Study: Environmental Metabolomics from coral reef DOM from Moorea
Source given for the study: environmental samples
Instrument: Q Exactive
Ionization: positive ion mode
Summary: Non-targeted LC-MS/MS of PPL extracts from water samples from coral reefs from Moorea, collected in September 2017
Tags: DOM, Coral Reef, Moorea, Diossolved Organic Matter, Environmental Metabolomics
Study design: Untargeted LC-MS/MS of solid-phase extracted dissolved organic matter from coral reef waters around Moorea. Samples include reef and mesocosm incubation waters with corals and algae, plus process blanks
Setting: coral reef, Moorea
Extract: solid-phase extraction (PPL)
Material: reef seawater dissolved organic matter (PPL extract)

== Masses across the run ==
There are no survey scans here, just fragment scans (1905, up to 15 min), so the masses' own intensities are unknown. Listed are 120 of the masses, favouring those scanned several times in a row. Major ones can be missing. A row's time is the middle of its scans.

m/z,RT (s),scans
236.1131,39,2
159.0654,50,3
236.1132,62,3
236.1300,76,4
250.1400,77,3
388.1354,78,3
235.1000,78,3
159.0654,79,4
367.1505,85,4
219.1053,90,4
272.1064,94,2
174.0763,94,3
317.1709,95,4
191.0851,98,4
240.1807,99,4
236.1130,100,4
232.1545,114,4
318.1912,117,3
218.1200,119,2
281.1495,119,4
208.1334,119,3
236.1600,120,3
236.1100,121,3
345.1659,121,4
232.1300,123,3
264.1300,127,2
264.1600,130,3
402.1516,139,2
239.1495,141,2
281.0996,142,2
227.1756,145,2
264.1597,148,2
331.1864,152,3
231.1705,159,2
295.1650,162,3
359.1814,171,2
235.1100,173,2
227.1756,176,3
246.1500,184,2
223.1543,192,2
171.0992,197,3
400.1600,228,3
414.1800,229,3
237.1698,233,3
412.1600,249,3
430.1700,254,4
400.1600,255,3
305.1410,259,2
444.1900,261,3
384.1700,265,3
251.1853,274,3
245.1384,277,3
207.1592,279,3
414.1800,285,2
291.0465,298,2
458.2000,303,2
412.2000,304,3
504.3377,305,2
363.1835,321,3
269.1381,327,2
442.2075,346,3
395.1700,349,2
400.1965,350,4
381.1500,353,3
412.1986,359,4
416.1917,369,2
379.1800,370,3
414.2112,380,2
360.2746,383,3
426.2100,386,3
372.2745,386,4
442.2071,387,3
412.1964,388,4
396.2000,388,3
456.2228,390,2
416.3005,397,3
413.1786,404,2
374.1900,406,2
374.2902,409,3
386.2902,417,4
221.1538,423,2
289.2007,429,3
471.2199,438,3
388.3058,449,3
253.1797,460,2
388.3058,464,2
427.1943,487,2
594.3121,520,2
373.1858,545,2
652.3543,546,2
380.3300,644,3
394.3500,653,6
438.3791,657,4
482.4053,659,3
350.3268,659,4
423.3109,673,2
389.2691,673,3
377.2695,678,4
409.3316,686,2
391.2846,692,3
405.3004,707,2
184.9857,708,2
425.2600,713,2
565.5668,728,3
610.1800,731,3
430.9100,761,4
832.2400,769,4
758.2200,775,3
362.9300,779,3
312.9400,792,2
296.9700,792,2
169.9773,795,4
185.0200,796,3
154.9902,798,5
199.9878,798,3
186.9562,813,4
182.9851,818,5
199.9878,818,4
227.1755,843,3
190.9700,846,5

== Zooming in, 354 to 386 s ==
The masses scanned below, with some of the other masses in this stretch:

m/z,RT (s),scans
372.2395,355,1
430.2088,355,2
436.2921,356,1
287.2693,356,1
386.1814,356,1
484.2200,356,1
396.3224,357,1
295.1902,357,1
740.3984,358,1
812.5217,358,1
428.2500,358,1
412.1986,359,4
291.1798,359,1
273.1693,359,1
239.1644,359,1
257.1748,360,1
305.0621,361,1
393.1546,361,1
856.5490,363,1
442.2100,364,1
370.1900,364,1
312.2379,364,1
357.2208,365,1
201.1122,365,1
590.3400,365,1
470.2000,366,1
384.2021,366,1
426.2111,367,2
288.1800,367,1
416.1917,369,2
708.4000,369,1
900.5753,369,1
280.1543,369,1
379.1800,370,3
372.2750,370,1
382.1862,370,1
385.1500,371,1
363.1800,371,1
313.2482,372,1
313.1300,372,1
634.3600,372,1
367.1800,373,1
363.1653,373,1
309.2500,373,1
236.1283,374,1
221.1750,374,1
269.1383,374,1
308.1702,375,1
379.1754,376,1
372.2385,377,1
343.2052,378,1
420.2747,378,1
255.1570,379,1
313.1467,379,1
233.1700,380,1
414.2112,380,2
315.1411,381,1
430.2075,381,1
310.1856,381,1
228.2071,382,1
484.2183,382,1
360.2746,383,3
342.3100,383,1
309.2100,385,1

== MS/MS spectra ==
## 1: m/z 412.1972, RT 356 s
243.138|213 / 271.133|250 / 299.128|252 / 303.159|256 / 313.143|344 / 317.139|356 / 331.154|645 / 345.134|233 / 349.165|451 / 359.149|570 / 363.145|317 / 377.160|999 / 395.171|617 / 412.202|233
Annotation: Fragment formulas: 395.171 C20H27O8+, 377.160 C20H25O7+, 359.149 C20H23O6+, 349.165 C19H25O6+, 331.154 C19H23O5+, 317.139 C18H21O5+. C20H30NO8+; most likely C20H26O8 as [M+NH4]+. No structure assigned.

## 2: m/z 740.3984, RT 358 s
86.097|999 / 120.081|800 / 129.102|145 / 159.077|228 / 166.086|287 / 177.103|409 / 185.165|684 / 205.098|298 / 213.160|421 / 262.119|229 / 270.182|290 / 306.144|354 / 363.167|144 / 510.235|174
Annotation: Peaks explained: 306.144 C15H20N3O4+, 213.160 C11H21N2O2+, 185.165 C10H21N2O+, 177.103 C10H13N2O+, 120.081 C8H10N+, 86.097 C5H12N+. C37H54N7O9+; most likely C37H53N7O9 as [M+H]+. No structure assigned.

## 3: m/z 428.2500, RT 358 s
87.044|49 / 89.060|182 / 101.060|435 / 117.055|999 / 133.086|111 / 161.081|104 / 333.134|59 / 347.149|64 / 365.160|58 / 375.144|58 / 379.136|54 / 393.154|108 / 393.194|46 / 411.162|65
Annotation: C18H38NO10+; most likely C18H34O10 as [M+NH4]+. No structure assigned. A better scan would help confirm this.
Candidates for C18H34O10 [M+NH4]+, with the chance of each:
  COC(=O)COCCOCCOCCOCCOCCOCCOCC(C)=O (in silico), p=6%
  CCOC(=O)CCOCCOCCOCCOCCOCCOCC(=O)OC, p=5%
  none of these, p=89%

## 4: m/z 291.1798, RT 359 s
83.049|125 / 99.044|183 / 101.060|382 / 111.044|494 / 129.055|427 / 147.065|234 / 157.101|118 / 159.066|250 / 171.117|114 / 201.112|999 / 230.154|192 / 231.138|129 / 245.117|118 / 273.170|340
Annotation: Best ion formula, uncertain: C14H27O6+. A better scan would help confirm this.

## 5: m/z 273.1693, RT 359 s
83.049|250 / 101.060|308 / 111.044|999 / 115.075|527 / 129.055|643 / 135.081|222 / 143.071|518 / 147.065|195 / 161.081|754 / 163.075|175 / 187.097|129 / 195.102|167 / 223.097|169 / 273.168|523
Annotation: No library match. Ranked ion formulas (unconfirmed): C14H25O5+, score 0.85. If right, neutral C14H24O5, [M+H]+. Under C14H25O5+: fragment formulas: 161.081 C7H13O4+, 129.055 C6H9O3+, 111.044 C6H7O2+.

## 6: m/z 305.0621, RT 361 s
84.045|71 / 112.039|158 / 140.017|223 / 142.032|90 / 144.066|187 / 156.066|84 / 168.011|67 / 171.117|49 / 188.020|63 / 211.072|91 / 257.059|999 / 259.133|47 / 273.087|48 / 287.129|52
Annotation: Fragment formulas: 257.059 C10H13N2O4S+, 211.072 C9H11N2O4+, 144.066 C6H10NO3+, 142.032 C6H8NOS+, 140.017 C6H6NOS+, 112.039 C5H6NO2+. Ion formula C11H17N2O4S2+; adduct and structure open.

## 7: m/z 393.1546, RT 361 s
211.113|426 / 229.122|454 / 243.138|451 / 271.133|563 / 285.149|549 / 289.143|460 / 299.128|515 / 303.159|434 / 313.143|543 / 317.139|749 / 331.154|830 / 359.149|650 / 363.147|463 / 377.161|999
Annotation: Assigned ions: 331.154 C19H23O5+, 317.139 C18H21O5+. C20H25O8+; most likely C20H24O8 as [M+H]+. No structure assigned.

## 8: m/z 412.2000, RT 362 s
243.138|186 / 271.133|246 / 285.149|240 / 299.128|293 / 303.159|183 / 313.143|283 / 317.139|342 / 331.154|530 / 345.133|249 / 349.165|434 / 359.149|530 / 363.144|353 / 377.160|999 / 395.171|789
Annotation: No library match. No formula scored well.

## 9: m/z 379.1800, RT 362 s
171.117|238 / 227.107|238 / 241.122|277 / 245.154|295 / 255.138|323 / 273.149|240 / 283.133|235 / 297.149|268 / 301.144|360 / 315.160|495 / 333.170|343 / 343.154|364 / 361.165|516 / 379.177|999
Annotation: Reads as calcium adduct ion (CaC16H34NO4Cl+).

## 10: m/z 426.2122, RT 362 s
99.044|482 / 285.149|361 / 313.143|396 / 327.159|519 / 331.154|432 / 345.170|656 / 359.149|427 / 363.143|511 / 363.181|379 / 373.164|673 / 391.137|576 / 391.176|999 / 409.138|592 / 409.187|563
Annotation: C21H32NO8+; most likely C21H28O8 as [M+NH4]+. No structure assigned. A better scan would help confirm this.

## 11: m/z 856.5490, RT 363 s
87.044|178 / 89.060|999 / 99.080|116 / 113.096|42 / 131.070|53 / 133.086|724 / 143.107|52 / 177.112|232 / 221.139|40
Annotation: Fragment formulas: 133.086 C6H13O3+, 89.060 C4H9O2+. Best ion formula, uncertain: C38H82NO19+.
Candidates for C38H78O19 [M+NH4]+, with the chance of each:
  CCC(CO)(COCCOCCOCCOCCOCCOCCOCCOCCO)COCCOCCOCCOCCOCCOCCOCCOCCO (in silico), p=8%
  OCCOCCOCCOCCOCCOCCOCCOCCOCCCCOCCOCCOCCOCCOCCOCCOCCOCCOCCO, p=4%
  none of these, p=88%

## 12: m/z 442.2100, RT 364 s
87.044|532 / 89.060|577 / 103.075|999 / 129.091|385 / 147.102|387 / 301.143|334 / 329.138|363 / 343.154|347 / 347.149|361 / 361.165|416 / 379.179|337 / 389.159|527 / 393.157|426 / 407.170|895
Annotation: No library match. No formula scored well. By mass alone: 147.102 C7H15O3+, 129.091 C7H13O2+, 103.075 C5H11O2+, 89.060 C4H9O2+, 87.044 C4H7O2+. Possible markers: 89.060 (polyethylene glycol unit).

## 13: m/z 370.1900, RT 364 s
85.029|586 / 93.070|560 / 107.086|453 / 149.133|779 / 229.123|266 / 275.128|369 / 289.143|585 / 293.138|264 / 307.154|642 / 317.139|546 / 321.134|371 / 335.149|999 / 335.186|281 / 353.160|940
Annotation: Reads as calcium adduct ion (CaC17H32NO5+).

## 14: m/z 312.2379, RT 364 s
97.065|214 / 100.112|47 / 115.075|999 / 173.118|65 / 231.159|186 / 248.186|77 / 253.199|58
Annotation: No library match. No formula scored well. By mass alone: 97.065 C6H9O+.

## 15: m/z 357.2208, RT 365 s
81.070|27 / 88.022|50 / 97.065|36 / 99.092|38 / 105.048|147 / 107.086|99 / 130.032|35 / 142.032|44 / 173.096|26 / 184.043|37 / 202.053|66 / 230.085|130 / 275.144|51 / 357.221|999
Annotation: Fragments: 230.085 C10H16NO3S+, 105.048 C3H9N2S+. C18H33N2O3S+; most likely C18H32N2O3S as [M+H]+. No structure assigned.

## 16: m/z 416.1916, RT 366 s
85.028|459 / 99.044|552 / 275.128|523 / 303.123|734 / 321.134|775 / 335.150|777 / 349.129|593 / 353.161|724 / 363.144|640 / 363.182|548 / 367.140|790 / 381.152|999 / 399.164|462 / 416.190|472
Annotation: Ion formula C19H30NO9+; adduct and structure open.

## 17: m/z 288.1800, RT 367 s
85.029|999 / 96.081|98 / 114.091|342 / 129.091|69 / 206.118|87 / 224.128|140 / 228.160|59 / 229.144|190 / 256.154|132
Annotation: Peaks explained: 229.144 C12H21O4+, 114.091 C6H12NO+, 85.029 C4H5O2+. acylcarnitine; CAR 7:1;O; C14H25NO5; [M+H]+.

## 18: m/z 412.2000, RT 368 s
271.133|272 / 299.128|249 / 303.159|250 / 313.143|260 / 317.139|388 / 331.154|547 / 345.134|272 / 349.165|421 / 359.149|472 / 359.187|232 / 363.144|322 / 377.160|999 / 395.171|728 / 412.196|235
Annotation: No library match. No formula scored well.

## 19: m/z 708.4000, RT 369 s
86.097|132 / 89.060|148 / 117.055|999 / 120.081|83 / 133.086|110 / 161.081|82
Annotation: Fragments: 133.086 C6H13O3+, 117.055 C5H9O3+, 89.060 C4H9O2+. [M+NH4]+ of C30H58O17; a weak lead is COC(=O)COCCOCCOCCOCCOCCOCCOCCOCCOCCOCCOCCOCCOCC(=O)OC or something close to it. Likely class: Carboxylic acids and derivatives.
Candidates for C30H58O17 [M+NH4]+, with the chance of each:
  COC(=O)COCCOCCOCCOCCOCCOCCOCCOCCOCCOCCOCCOCCOCC(=O)OC, p=41%
  O=C(O)CCOCCOCCOCCOCCOCCOCCOCCOCCOCCOCCOCCOCCOCCC(=O)O, p=30%
  none of these, p=29%

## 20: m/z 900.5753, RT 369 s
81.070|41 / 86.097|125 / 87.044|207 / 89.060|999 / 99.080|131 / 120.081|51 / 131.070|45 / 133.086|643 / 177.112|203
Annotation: Best ion formula, uncertain: C40H86NO20+.

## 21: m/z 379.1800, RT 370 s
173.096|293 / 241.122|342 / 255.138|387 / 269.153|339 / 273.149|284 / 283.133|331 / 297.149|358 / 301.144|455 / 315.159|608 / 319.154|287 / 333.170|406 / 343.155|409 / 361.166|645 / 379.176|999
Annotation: Reads as calcium adduct ion (CaC16H34NO4Cl+).

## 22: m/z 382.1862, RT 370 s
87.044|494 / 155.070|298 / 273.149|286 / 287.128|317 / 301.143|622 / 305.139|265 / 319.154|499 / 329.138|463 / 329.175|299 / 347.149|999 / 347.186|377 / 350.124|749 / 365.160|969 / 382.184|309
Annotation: Fragments: 365.160 C19H25O7+, 347.149 C19H23O6+. C19H28NO7+; most likely C19H24O7 as [M+NH4]+. No structure assigned.

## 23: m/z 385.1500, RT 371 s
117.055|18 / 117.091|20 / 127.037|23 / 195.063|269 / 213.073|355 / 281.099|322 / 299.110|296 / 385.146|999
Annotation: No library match. No formula scored well. By mass alone: 117.091 C6H13O2+, 117.055 C5H9O3+.

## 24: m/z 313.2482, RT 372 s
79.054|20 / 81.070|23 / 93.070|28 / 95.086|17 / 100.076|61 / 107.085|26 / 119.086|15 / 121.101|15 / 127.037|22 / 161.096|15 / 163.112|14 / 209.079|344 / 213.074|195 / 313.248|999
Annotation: Best ion formula, uncertain: C17H33N2O3+. Another ion of the same compound would help confirm this.

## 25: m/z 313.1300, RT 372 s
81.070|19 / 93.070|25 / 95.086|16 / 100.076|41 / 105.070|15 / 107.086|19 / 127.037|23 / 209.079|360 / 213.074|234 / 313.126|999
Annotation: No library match. No formula scored well. By mass alone: 107.086 C8H11+, 100.076 C5H10NO+, 93.070 C7H9+, 81.070 C6H9+.

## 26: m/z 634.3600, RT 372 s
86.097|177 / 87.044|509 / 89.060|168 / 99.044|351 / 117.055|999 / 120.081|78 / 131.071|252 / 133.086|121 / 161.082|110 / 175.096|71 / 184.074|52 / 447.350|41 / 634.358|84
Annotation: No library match. Ranked ion formulas (unconfirmed): C34H52NO10+, score 0.14. By mass alone: 131.071 C6H11O3+, 117.055 C5H9O3+, 99.044 C5H7O2+, 87.044 C4H7O2+, 86.097 C5H12N+.

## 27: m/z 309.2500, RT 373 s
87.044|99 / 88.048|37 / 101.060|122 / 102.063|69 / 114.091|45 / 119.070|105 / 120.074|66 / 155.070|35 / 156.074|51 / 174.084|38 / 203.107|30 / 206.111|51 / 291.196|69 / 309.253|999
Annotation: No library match. No formula scored well. By mass alone: 114.091 C6H12NO+, 101.060 C5H9O2+, 87.044 C4H7O2+.

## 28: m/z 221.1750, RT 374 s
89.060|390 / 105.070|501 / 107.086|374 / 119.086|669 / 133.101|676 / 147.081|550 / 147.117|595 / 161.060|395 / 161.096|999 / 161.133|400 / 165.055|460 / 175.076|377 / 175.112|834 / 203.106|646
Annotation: Best ion formula, uncertain: C11H25O4+. The call may need more than this one scan.

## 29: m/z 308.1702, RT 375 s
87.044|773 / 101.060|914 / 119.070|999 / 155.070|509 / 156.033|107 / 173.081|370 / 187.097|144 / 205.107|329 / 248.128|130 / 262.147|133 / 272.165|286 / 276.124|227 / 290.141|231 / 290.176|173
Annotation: Peaks explained: 155.070 C8H11O3+, 119.070 C5H11O3+, 101.060 C5H9O2+, 87.044 C4H7O2+. C13H26NO7+; most likely C13H22O7 as [M+NH4]+. No structure assigned. Likely class: Carboxylic acids and derivatives.
Candidates for C13H22O7 [M+NH4]+, with the chance of each:
  COC(=O)CC(C)OC(=O)CC(C)OC(=O)CC(C)O, p=51%
  none of these, p=49%

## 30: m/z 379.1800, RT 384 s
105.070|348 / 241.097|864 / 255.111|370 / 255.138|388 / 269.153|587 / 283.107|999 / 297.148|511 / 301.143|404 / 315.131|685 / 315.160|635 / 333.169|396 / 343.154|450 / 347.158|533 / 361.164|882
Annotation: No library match. No formula scored well. By mass alone: 105.070 C8H9+.

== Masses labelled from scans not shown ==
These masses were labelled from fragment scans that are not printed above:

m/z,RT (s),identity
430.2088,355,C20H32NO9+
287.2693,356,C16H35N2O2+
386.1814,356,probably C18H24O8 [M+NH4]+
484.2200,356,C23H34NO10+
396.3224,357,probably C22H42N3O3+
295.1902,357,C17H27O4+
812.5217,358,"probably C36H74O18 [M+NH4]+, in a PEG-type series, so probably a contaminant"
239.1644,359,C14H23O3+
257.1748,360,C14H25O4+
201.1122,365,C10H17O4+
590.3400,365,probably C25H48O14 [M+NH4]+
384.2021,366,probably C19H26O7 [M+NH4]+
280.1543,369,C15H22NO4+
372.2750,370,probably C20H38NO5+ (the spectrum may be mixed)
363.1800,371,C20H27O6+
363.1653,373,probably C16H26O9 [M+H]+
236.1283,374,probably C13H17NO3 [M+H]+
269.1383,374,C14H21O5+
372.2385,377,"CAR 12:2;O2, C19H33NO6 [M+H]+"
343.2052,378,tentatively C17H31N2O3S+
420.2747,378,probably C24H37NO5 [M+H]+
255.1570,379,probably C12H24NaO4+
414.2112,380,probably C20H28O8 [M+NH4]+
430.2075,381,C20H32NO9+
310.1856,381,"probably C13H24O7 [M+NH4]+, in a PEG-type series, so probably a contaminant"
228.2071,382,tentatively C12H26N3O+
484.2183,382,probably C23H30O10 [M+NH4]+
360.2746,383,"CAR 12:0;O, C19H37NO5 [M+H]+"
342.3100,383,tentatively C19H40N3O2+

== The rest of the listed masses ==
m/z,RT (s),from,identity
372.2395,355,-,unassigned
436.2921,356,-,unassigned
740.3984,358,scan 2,probably C37H53N7O9 [M+H]+
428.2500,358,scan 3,probably C18H34O10 [M+NH4]+
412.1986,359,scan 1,probably C20H26O8 [M+NH4]+
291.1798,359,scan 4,tentatively C14H27O6+
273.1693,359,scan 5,unassigned
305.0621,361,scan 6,C11H17N2O4S2+
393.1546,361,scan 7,probably C20H24O8 [M+H]+
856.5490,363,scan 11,"tentatively C38H82NO19+, in a PEG-type series, so probably a contaminant"
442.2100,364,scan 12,unassigned
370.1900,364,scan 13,probably a calcium adduct ion
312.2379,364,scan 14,unassigned
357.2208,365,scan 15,probably C18H32N2O3S [M+H]+
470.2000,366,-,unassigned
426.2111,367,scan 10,probably C21H28O8 [M+NH4]+
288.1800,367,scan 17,"CAR 7:1;O, C14H25NO5 [M+H]+"
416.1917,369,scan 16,C19H30NO9+
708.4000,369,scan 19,"tentatively COC(=O)COCCOCCOCCOCCOCCOCCOCCOCCOCCOCCOCCOCCOCC(=O)OC or an isomer, C30H58O17 [M+NH4]+, usually a lab contaminant"
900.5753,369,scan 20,"tentatively C40H86NO20+, in a PEG-type series, so probably a contaminant"
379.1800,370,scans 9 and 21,probably a calcium adduct ion
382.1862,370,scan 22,probably C19H24O7 [M+NH4]+
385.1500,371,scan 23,unassigned
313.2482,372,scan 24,tentatively C17H33N2O3+
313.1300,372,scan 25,unassigned
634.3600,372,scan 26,unassigned
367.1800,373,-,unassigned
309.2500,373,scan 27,unassigned
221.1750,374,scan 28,tentatively C11H25O4+
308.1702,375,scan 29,probably C13H22O7 [M+NH4]+
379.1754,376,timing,probably [M+H-H2O]+ of the molecule that gives 414.2112 (C20H28O8)
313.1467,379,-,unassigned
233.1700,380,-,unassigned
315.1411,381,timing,"probably [M+Na]+ of the molecule that gives 310.1856 (C13H24O7), in a PEG-type series, so probably a contaminant"
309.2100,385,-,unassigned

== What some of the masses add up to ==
- At 380 s, 2 masses probably come from one molecule, C20H28O8: 414.2112 [M+NH4]+ and 379.1754 [M+H-H2O]+.
- At 381 s, 2 masses probably come from one molecule, C13H24O7, in a PEG-type series, so probably a contaminant: 310.1856 [M+NH4]+ and 315.1411 [M+Na]+.